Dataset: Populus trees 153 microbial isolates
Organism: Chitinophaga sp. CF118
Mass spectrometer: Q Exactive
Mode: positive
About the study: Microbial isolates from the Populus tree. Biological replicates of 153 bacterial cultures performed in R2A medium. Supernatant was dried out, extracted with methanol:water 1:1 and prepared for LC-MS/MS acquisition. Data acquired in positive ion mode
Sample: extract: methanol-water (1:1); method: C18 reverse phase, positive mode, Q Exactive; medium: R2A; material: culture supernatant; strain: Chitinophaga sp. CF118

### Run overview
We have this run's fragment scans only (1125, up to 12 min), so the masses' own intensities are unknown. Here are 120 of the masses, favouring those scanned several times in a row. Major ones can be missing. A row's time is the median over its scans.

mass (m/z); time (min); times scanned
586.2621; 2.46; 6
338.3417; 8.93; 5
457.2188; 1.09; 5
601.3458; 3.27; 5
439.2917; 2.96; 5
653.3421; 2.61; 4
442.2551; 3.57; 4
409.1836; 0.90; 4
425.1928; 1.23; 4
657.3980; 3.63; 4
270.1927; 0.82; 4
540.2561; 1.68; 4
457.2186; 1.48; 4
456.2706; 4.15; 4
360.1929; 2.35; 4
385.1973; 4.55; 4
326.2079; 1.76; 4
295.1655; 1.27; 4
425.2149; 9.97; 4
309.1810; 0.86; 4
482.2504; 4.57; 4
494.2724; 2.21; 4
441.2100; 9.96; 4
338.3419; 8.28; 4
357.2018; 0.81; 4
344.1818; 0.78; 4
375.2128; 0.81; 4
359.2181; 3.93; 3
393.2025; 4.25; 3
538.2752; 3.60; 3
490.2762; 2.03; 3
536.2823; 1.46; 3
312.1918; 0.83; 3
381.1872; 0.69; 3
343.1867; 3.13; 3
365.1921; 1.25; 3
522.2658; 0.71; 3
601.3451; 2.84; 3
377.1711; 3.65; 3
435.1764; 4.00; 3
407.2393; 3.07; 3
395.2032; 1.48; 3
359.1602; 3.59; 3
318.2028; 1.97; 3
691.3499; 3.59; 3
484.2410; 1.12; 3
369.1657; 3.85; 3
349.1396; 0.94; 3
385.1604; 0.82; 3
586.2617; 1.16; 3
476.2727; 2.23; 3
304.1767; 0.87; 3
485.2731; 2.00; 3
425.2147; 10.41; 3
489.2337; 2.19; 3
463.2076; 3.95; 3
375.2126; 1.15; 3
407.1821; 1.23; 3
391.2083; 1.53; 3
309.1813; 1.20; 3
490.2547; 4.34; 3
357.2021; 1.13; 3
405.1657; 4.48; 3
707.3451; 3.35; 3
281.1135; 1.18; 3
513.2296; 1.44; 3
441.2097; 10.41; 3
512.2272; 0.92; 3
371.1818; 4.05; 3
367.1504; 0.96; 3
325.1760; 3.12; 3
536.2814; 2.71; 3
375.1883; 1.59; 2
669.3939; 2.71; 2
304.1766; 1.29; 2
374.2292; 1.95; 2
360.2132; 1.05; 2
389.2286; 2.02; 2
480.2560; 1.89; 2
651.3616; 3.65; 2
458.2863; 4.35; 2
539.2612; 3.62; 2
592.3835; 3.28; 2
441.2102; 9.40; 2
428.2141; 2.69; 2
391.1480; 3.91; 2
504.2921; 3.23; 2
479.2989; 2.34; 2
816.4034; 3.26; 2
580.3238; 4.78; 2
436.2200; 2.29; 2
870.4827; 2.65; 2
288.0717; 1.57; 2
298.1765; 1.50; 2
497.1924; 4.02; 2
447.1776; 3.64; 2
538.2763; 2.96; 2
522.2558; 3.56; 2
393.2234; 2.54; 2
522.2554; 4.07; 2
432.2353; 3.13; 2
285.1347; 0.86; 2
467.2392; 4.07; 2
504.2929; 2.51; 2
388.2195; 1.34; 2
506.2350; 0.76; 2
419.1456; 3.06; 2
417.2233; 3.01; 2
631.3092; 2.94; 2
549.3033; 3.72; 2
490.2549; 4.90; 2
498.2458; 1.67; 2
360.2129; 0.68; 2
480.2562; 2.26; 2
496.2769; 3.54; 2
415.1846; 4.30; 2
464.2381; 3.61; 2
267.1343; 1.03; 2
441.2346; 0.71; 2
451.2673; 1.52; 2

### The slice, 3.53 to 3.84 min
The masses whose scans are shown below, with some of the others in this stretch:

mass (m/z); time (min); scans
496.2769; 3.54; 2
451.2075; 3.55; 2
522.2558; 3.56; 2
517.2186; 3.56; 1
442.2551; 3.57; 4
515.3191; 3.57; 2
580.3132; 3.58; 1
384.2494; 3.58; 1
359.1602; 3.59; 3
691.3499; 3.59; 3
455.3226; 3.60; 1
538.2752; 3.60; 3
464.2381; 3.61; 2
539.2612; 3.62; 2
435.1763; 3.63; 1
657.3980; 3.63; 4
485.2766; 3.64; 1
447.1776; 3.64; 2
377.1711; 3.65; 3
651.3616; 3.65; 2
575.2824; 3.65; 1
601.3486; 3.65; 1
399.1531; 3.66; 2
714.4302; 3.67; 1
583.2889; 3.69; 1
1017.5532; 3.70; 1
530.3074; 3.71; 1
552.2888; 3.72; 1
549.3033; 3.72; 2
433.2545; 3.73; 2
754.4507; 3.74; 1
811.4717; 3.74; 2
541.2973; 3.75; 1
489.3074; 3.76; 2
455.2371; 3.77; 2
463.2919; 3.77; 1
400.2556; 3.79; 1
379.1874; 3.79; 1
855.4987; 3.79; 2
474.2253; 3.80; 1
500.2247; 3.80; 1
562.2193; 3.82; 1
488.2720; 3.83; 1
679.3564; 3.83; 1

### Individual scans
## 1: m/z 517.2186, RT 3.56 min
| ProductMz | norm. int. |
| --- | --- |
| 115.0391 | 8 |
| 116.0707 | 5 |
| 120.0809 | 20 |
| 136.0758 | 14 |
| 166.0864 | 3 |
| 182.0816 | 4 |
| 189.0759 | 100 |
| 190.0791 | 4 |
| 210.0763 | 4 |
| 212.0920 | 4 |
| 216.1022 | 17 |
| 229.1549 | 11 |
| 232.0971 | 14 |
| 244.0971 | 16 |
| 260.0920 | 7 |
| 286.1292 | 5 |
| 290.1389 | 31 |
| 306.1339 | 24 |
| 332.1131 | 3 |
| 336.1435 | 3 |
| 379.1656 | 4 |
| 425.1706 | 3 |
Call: Likely formula C26H32N2O9 ([M+H]+, ion C26H33N2O9+). Estimated probability 0.98. Likely class: Carboxylic acids and derivatives.
Fragment ions:
  115.0391 C5H7O3+
  116.0707 C5H10NO2+
  136.0758 C8H10NO+
  189.0759 C8H13O5+
  212.0920 C10H14NO4+
  216.1022 C13H14NO2+
  229.1549 C11H21N2O3+
  232.0971 C13H14NO3+
  244.0971 C14H14NO3+
  260.0920 C14H14NO4+
  286.1292 C13H20NO6+
  290.1389 C16H20NO4+
  306.1339 C16H20NO5+

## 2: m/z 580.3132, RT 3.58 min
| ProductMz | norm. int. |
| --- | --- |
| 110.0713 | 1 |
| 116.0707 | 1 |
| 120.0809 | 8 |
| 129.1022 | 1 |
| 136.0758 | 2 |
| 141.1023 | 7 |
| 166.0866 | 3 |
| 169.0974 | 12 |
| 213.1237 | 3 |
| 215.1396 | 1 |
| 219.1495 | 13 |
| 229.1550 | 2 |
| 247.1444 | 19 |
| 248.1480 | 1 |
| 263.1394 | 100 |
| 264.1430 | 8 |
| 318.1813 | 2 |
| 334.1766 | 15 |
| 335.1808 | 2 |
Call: Likely formula C31H41N5O6 ([M+H]+, ion C31H42N5O6+). Estimated probability 1.00. Likely class: Polypeptides.
Fragment ions:
  141.1023 C7H13N2O+
  169.0974 C8H13N2O2+
  219.1495 C13H19N2O+
  247.1444 C14H19N2O2+
  263.1394 C14H19N2O3+
  334.1766 C17H24N3O4+
Possible structures for C31H41N5O6 [M+H]+ (probability):
  CC(NC(=O)C(NC(=O)C(N)Cc1ccccc1)C(C)C)C(=O)N1CCCC1C(=O)NC(Cc1ccccc1)C(=O)O (in silico) (0.21)
  something else (0.79)

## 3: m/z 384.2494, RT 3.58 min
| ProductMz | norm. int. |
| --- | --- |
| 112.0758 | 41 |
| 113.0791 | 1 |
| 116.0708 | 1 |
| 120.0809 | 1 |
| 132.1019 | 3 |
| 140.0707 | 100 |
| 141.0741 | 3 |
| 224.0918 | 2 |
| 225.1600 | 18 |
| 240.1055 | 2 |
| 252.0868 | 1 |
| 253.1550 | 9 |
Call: Likely formula C19H33N3O5 ([M+H]+, ion C19H34N3O5+). Estimated probability 0.96.
Fragment ions:
  112.0758 C6H10NO+
  140.0707 C7H10NO2+
  225.1600 C12H21N2O2+
  253.1550 C13H21N2O3+

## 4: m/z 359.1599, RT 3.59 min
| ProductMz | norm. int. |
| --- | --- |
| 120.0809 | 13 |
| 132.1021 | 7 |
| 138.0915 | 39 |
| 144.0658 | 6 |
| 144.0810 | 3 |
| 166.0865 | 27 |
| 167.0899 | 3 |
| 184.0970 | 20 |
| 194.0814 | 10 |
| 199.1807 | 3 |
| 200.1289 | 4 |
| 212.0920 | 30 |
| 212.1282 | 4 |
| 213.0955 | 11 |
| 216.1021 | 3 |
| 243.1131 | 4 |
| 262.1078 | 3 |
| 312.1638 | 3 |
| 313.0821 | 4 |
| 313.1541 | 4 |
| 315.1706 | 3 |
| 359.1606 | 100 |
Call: Ion formula C19H23N2O5+; adduct and structure open. Estimated probability 0.91.
Fragment ions:
  132.1021 C6H14NO2+
  138.0915 C8H12NO+
  144.0658 C6H10NO3+
  144.0810 C10H10N+
  166.0865 C9H12NO2+
  184.0970 C9H14NO3+
  194.0814 C10H12NO3+
  200.1289 C10H18NO3+
  212.0920 C10H14NO4+
  212.1282 C11H18NO3+
  216.1021 C13H14NO2+
  243.1131 C14H15N2O2+
  262.1078 C14H16NO4+ (loss of C5H7NO)
  313.1541 C18H21N2O3+ (loss of CH2O2)
  315.1706 C18H23N2O3+ (loss of CO2)
  359.1606 precursor

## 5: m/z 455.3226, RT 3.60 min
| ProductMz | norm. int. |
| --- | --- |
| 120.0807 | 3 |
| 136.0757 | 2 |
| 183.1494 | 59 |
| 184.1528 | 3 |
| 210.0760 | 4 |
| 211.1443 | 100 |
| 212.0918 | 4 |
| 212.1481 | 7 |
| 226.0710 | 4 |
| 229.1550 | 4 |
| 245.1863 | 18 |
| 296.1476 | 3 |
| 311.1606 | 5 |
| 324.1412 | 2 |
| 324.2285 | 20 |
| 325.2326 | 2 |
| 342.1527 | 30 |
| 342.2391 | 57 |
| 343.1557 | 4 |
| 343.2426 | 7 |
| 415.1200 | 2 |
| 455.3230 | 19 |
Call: Likely formula C23H42N4O5 ([M+H]+, ion C23H43N4O5+). Estimated probability 0.97.
Fragment ions:
  183.1494 C10H19N2O+
  211.1443 C11H19N2O2+
  212.0918 C10H14NO4+
  226.0710 C10H12NO5+
  245.1863 C12H25N2O3+
  311.1606 C15H23N2O5+
  324.2285 C17H30N3O3+
  342.2391 C17H32N3O4+
  455.3230 precursor

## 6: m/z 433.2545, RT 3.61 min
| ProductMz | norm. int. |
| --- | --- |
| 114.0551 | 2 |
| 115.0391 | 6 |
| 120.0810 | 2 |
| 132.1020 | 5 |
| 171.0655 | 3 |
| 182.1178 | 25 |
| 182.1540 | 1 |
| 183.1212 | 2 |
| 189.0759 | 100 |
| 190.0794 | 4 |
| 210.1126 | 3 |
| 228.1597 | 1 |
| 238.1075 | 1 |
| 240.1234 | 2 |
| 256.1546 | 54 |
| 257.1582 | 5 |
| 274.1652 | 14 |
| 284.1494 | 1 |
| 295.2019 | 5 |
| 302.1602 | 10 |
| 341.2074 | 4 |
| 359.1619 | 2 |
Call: Likely formula C20H36N2O8 ([M+H]+, ion C20H37N2O8+). Estimated probability 0.92. Likely class: Carboxylic acids and derivatives.
Fragment ions:
  115.0391 C5H7O3+
  132.1020 C6H14NO2+
  182.1178 C10H16NO2+
  189.0759 C8H13O5+
  256.1546 C13H22NO4+
  274.1652 C13H24NO5+
  295.2019 C16H27N2O3+
  302.1602 C14H24NO6+
  341.2074 C17H29N2O5+ (loss of C3H8O3)

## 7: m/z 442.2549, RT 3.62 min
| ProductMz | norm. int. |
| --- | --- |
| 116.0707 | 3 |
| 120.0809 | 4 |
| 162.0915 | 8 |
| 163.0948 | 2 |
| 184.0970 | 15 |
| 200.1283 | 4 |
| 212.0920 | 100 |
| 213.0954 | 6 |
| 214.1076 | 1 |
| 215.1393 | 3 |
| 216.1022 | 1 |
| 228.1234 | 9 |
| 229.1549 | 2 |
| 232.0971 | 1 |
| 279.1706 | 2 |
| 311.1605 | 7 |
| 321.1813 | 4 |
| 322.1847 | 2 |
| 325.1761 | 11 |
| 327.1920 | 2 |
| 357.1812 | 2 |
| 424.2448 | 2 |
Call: Likely formula C21H35N3O7 ([M+H]+, ion C21H36N3O7+). Estimated probability 0.94. Likely class: Carboxylic acids and derivatives.
Fragment ions:
  162.0915 C10H12NO+
  184.0970 C9H14NO3+
  200.1283 C10H18NO3+
  212.0920 C10H14NO4+
  228.1234 C11H18NO4+
  311.1605 C15H23N2O5+
  325.1761 C16H25N2O5+

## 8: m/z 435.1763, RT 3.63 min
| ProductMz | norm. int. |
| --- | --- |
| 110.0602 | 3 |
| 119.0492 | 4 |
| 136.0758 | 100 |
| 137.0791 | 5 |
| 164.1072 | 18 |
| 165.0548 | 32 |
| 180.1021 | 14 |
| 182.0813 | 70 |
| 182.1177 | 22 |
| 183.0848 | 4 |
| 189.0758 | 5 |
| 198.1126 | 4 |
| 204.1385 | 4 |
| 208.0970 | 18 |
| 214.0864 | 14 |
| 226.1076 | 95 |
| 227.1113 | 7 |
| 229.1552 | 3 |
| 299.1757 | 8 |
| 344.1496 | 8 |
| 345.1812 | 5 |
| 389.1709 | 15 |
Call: Likely formula C21H26N2O8 ([M+H]+, ion C21H27N2O8+). Estimated probability 0.91. Likely class: Carboxylic acids and derivatives.
Fragment ions:
  119.0492 C8H7O+
  136.0758 C8H10NO+
  164.1072 C10H14NO+
  165.0548 C9H9O3+
  180.1021 C10H14NO2+
  182.0813 C9H12NO3+
  182.1177 C10H16NO2+
  189.0758 C8H13O5+
  198.1126 C10H16NO3+
  204.1385 C13H18NO+
  208.0970 C11H14NO3+
  214.0864 C13H12NO2+
  226.1076 C11H16NO4+
  299.1757 C18H23N2O2+
  344.1496 C19H22NO5+ (loss of C2H5NO3)
  345.1812 C19H25N2O4+ (loss of C2H2O4)
  389.1709 C20H25N2O6+ (loss of CH2O2)

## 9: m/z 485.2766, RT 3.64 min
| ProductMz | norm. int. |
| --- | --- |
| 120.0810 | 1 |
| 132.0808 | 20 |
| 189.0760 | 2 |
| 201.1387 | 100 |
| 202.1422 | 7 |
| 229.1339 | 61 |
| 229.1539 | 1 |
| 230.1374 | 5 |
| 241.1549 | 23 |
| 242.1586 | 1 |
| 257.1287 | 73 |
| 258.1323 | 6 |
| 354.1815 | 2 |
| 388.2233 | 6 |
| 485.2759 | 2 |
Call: Likely formula C26H36N4O5 ([M+H]+, ion C26H37N4O5+). Estimated probability 0.95.
Fragment ions:
  132.0808 C9H10N+
  201.1387 C13H17N2+
  229.1339 C14H17N2O+
  241.1549 C12H21N2O3+
  257.1287 C15H17N2O2+
  388.2233 C21H30N3O4+ (loss of C5H7NO)
  485.2759 precursor

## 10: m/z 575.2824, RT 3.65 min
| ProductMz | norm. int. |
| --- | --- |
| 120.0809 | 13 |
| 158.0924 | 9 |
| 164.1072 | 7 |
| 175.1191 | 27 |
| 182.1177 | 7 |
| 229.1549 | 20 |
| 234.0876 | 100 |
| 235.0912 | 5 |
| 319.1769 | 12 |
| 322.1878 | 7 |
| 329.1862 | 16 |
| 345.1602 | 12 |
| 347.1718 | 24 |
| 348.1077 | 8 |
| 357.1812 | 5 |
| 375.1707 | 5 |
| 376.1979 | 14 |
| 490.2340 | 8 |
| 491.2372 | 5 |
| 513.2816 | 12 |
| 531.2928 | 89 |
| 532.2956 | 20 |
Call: Tentative composition C27H39N6O8+. The call may need more than this one scan. Estimated probability 0.75.
Fragment ions:
  158.0924 C6H12N3O2+
  164.1072 C10H14NO+
  175.1191 C6H15N4O2+
  182.1177 C10H16NO2+
  229.1549 C11H21N2O3+
  234.0876 C11H12N3O3+
  319.1769 C16H23N4O3+
  322.1878 C15H24N5O3+
  329.1862 C19H25N2O3+
  348.1077 C17H18NO7+
  357.1812 C20H25N2O4+
  513.2816 C26H37N6O5+ (loss of CH2O3)
  531.2928 C26H39N6O6+ (loss of CO2)
Possible structures for C27H38N6O8 [M+H]+ (probability):
  NC(=O)CCC(NC(=O)C1CCCN1C(=O)C1CCCN1C(=O)C(N)Cc1ccccc1)C(=O)NC(CO)C(=O)O (0.54)
  something else (0.46)

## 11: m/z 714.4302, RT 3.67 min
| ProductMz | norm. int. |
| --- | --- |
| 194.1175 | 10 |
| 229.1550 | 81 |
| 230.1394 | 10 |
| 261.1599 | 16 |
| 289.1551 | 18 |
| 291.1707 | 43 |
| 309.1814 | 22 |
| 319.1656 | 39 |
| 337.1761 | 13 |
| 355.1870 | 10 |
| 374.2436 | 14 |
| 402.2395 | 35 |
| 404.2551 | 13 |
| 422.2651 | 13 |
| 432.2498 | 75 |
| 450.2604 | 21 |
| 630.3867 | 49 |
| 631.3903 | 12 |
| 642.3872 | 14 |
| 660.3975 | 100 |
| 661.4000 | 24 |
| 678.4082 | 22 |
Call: Precursor loses 2 H2O to 678.4082, 3 H2O to 660.3975.

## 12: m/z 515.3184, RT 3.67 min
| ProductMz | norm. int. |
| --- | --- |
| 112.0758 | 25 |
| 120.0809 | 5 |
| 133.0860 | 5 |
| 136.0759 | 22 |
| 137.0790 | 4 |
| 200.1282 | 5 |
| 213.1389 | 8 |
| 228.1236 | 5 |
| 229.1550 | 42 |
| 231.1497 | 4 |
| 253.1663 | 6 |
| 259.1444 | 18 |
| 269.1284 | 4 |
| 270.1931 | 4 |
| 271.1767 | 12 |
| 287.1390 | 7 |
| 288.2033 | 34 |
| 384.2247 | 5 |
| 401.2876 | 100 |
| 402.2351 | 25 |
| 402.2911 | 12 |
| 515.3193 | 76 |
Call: Likely formula C23H42N6O7 ([M+H]+, ion C23H43N6O7+). Estimated probability 0.80.
Fragment ions:
  112.0758 C6H10NO+
  133.0860 C6H13O3+
  136.0759 C8H10NO+
  200.1282 C10H18NO3+
  213.1389 C14H17N2+
  229.1550 C11H21N2O3+
  253.1663 C12H21N4O2+
  259.1444 C15H19N2O2+
  270.1931 C12H24N5O2+
  271.1767 C12H23N4O3+
  288.2033 C12H26N5O3+
  384.2247 C17H30N5O5+
  401.2876 C18H37N6O4+
  402.2351 C17H32N5O6+
  515.3193 precursor

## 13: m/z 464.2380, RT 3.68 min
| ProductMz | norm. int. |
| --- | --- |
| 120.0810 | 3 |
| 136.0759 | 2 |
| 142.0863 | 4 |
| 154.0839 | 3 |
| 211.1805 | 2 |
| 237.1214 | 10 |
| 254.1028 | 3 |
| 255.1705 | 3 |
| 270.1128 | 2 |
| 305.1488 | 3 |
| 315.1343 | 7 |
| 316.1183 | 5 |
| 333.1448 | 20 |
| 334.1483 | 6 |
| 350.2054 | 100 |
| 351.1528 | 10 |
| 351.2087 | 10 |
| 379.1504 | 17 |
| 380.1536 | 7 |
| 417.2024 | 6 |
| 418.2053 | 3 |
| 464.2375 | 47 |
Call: Elutes with scan 7, and together they fit one molecule, C21H35N3O7, as [M+H]+ there and [M+Na]+ here. That would make the ion C21H35N3NaO7+.
Fragment ions:
  142.0863 C7H12NO2+
  237.1214 C10H18N2NaO3+
  350.2054 C16H29N3NaO4+
  351.1528 C15H24N2NaO6+
  464.2375 precursor

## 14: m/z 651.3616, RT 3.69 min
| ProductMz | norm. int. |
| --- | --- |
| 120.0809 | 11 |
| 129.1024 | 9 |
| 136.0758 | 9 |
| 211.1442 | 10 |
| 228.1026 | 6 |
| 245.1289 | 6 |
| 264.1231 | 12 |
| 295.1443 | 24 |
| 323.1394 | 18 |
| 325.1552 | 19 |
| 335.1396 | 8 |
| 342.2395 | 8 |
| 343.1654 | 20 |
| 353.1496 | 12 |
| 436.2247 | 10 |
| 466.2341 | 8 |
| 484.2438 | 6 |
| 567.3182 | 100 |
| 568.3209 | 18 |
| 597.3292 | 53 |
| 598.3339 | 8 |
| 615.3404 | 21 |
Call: Precursor loses 2 H2O to 615.3404, 3 H2O to 597.3292. Small ions: 136.0758 C8H10NO+.

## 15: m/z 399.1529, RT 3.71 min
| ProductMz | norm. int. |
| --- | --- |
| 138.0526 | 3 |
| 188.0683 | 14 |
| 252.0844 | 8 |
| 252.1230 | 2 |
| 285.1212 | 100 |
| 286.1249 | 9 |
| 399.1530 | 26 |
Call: Likely formula C19H24N2O6 ([M+Na]+, ion C19H24N2NaO6+). Estimated probability 0.98.
Fragment ions:
  188.0683 C9H11NNaO2+
  252.0844 C10H15NNaO5+
  285.1212 C14H18N2NaO3+
  399.1530 precursor

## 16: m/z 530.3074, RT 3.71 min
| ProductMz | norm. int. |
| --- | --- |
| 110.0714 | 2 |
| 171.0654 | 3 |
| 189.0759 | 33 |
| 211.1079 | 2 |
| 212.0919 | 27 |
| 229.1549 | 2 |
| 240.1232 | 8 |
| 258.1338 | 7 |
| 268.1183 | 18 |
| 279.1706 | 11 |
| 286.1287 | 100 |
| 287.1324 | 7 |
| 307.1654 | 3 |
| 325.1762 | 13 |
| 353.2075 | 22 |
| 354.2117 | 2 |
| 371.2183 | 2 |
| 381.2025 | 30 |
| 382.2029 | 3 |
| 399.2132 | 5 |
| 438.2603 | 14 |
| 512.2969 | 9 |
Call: Likely formula C25H43N3O9 ([M+H]+, ion C25H44N3O9+). Estimated probability 0.98. Likely class: Carboxylic acids and derivatives.
Fragment ions:
  189.0759 C8H13O5+
  212.0919 C10H14NO4+
  240.1232 C12H18NO4+
  258.1338 C12H20NO5+
  268.1183 C13H18NO5+
  279.1706 C15H23N2O3+
  286.1287 C13H20NO6+
  325.1762 C16H25N2O5+
  353.2075 C18H29N2O5+
  381.2025 C19H29N2O6+
  399.2132 C19H31N2O7+
  438.2603 C22H36N3O6+ (loss of C3H8O3)
  512.2969 C25H42N3O8+ (loss of H2O)

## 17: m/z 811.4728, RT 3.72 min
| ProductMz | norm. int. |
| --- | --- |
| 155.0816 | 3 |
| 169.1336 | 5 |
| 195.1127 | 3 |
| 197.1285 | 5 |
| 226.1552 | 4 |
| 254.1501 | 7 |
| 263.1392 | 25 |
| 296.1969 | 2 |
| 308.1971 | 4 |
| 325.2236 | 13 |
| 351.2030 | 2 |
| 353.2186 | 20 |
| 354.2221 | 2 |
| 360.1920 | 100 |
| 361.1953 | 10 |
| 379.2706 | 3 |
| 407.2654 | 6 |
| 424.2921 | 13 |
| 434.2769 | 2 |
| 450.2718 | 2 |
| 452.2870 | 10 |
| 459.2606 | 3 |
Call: Tentative composition C41H63N8O9+. Estimated probability 0.76.
Fragment ions:
  169.1336 C9H17N2O+
  197.1285 C10H17N2O2+
  254.1501 C12H20N3O3+
  263.1392 C14H19N2O3+
  308.1971 C16H26N3O3+

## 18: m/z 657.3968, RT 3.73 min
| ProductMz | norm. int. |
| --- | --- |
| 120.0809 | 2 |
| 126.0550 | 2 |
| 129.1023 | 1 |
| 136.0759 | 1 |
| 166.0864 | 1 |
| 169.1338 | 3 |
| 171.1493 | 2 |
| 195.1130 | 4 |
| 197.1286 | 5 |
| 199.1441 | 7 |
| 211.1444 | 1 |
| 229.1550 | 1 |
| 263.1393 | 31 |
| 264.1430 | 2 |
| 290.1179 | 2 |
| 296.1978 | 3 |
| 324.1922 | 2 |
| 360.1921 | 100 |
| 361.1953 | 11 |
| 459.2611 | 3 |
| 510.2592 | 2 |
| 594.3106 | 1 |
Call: [M+H]+ of C34H52N6O7; probably CC(C)C(N)C(=O)NC(C(=O)NC(C(=O)N1CCCC1C(=O)N1CCCC1C(=O)NC(Cc1ccccc1)C(=O)O)C(C)C)C(C)C or a near isomer. Estimated probability 0.72. Likely class: Polypeptides.
Fragment ions:
  197.1286 C10H17N2O2+
  199.1441 C10H19N2O2+
  263.1393 C14H19N2O3+
  360.1921 C19H26N3O4+

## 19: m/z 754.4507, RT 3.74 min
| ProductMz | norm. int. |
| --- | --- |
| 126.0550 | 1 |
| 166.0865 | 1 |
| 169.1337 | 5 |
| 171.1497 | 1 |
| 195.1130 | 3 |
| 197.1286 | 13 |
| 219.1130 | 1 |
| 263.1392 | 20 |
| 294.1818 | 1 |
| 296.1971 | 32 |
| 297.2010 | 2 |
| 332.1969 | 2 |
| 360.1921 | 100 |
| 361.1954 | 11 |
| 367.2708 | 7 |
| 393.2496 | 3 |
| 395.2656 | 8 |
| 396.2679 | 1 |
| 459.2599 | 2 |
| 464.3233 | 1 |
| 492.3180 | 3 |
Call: Likely formula C39H59N7O8 ([M+H]+, ion C39H60N7O8+). Estimated probability 0.88. Likely class: Polypeptides.
Fragment ions:
  169.1337 C9H17N2O+
  197.1286 C10H17N2O2+
  263.1392 C14H19N2O3+
  296.1971 C15H26N3O3+
Possible structures for C39H59N7O8 [M+H]+ (probability):
  CC(C)C(N)C(=O)N1CCCC1C(=O)NC(C(=O)NC(C(=O)N1CCCC1C(=O)N1CCCC1C(=O)NC(Cc1ccccc1)C(=O)O)C(C)C)C(C)C (in silico) (0.12)
  something else (0.88)

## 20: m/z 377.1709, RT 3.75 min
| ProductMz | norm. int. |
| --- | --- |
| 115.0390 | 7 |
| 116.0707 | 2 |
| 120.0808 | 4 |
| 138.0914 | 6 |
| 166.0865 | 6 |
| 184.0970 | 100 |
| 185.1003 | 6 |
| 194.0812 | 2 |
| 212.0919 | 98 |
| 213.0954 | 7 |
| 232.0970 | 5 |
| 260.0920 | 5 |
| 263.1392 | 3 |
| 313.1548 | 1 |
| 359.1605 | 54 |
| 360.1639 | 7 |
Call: Elutes with scan 15, and the two masses fit one molecule, C19H24N2O6, as [M+Na]+ there and [M+H]+ here. The ion is then C19H25N2O6+.
Fragment ions:
  115.0390 C5H7O3+
  138.0914 C8H12NO+
  166.0865 C9H12NO2+
  184.0970 C9H14NO3+
  212.0919 C10H14NO4+
  232.0970 C13H14NO3+
  260.0920 C14H14NO4+
  359.1605 C19H23N2O5+ (loss of H2O)
Possible structures for C19H24N2O6 [M+H]+ (probability):
  O=C(O)CCCC(=O)N1CCCC1C(=O)NC(Cc1ccccc1)C(=O)O (in silico) (0.16)
  something else (0.84)

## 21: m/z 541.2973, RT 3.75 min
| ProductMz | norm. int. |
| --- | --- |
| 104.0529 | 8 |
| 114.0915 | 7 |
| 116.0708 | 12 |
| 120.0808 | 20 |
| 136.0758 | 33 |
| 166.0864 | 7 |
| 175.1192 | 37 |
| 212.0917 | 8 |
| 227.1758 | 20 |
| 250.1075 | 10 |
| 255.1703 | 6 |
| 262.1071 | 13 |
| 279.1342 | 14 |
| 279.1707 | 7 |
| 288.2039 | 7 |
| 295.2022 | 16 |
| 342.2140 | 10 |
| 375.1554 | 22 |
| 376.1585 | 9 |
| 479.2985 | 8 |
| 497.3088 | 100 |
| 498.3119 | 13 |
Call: Precursor loses CO2 to 497.3088. Small ions: 136.0758 C8H10NO+, 116.0708 C5H10NO2+, 114.0915 C6H12NO+. Commonly read as 136.0758 (tyrosine immonium), though other structures fit.

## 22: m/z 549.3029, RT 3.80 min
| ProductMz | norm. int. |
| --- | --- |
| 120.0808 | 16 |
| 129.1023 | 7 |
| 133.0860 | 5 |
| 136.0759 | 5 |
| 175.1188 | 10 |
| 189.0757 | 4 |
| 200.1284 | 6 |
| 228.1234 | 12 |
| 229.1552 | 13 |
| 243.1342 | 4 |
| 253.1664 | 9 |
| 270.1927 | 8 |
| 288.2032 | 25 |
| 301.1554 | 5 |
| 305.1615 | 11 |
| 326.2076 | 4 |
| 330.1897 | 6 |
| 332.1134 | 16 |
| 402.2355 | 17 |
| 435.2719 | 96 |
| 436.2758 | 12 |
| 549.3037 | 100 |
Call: Likely formula C26H40N6O7 ([M+H]+, ion C26H41N6O7+). Estimated probability 0.90.
Fragment ions:
  136.0759 C8H10NO+
  175.1188 C6H15N4O2+
  189.0757 C8H13O5+
  200.1284 C10H18NO3+
  228.1234 C11H18NO4+
  229.1552 C11H21N2O3+
  243.1342 C11H19N2O4+
  253.1664 C12H21N4O2+
  270.1927 C12H24N5O2+
  288.2032 C12H26N5O3+
  301.1554 C17H21N2O3+
  305.1615 C15H21N4O3+
  326.2076 C16H28N3O4+
  332.1134 C17H18NO6+
  402.2355 C17H32N5O6+
  435.2719 C21H35N6O4+
  549.3037 precursor

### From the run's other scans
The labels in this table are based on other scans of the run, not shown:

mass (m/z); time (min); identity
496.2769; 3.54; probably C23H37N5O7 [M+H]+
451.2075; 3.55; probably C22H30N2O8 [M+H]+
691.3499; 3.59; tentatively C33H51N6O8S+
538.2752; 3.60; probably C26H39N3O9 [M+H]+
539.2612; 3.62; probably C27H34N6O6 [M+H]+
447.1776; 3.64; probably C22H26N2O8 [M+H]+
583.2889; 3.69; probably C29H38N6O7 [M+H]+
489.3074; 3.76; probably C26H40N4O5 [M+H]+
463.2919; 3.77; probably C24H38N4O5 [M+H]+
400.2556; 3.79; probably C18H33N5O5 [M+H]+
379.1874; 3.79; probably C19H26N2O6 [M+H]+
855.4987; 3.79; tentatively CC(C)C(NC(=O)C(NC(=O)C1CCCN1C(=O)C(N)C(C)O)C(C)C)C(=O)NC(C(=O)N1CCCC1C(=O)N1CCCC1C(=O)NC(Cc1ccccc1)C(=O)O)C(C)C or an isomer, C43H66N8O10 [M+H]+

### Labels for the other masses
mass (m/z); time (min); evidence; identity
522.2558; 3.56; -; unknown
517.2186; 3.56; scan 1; probably C26H32N2O9 [M+H]+
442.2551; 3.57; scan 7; probably C21H35N3O7 [M+H]+
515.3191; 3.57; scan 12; probably C23H42N6O7 [M+H]+
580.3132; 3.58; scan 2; probably C31H41N5O6 [M+H]+
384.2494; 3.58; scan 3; probably C19H33N3O5 [M+H]+
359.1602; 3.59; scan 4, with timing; probably [M+H-H2O]+ of the molecule that gives 377.1711 (C19H24N2O6)
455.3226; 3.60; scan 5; probably C23H42N4O5 [M+H]+
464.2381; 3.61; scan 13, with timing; probably [M+Na]+ of the molecule that gives 442.2551 (C21H35N3O7)
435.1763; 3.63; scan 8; probably C21H26N2O8 [M+H]+
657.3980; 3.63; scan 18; likely CC(C)C(N)C(=O)NC(C(=O)NC(C(=O)N1CCCC1C(=O)N1CCCC1C(=O)NC(Cc1ccccc1)C(=O)O)C(C)C)C(C)C or an isomer, C34H52N6O7 [M+H]+
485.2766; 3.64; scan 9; probably C26H36N4O5 [M+H]+
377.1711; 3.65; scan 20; probably C19H24N2O6 [M+H]+
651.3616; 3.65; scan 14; unknown
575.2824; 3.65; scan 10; tentatively C27H39N6O8+
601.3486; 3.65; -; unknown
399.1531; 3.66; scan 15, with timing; probably [M+Na]+ of the molecule that gives 377.1711 (C19H24N2O6)
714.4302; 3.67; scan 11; unknown
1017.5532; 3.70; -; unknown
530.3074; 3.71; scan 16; probably C25H43N3O9 [M+H]+
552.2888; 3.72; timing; probably [M+Na]+ of the molecule that gives 530.3074 (C25H43N3O9)
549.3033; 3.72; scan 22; probably C26H40N6O7 [M+H]+
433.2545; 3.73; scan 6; probably C20H36N2O8 [M+H]+
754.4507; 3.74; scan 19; probably C39H59N7O8 [M+H]+
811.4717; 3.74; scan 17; tentatively C41H63N8O9+
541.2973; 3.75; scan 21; unknown
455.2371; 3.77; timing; probably [M+Na]+ of the molecule that gives 433.2545 (C20H36N2O8)
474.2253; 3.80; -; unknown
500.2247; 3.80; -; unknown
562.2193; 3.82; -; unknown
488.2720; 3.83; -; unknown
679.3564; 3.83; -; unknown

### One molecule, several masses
- At 3.57 min, 2 masses probably come from one molecule, C21H35N3O7: 442.2551 [M+H]+ and 464.2381 [M+Na]+.
- At 3.65 min, 3 masses probably come from one molecule, C19H24N2O6: 377.1711 [M+H]+, 399.1531 [M+Na]+ and 359.1602 [M+H-H2O]+.
- At 3.71 min, 2 masses probably come from one molecule, C25H43N3O9: 530.3074 [M+H]+ and 552.2888 [M+Na]+.
- At 3.73 min, 2 masses probably come from one molecule, C20H36N2O8: 433.2545 [M+H]+ and 455.2371 [M+Na]+.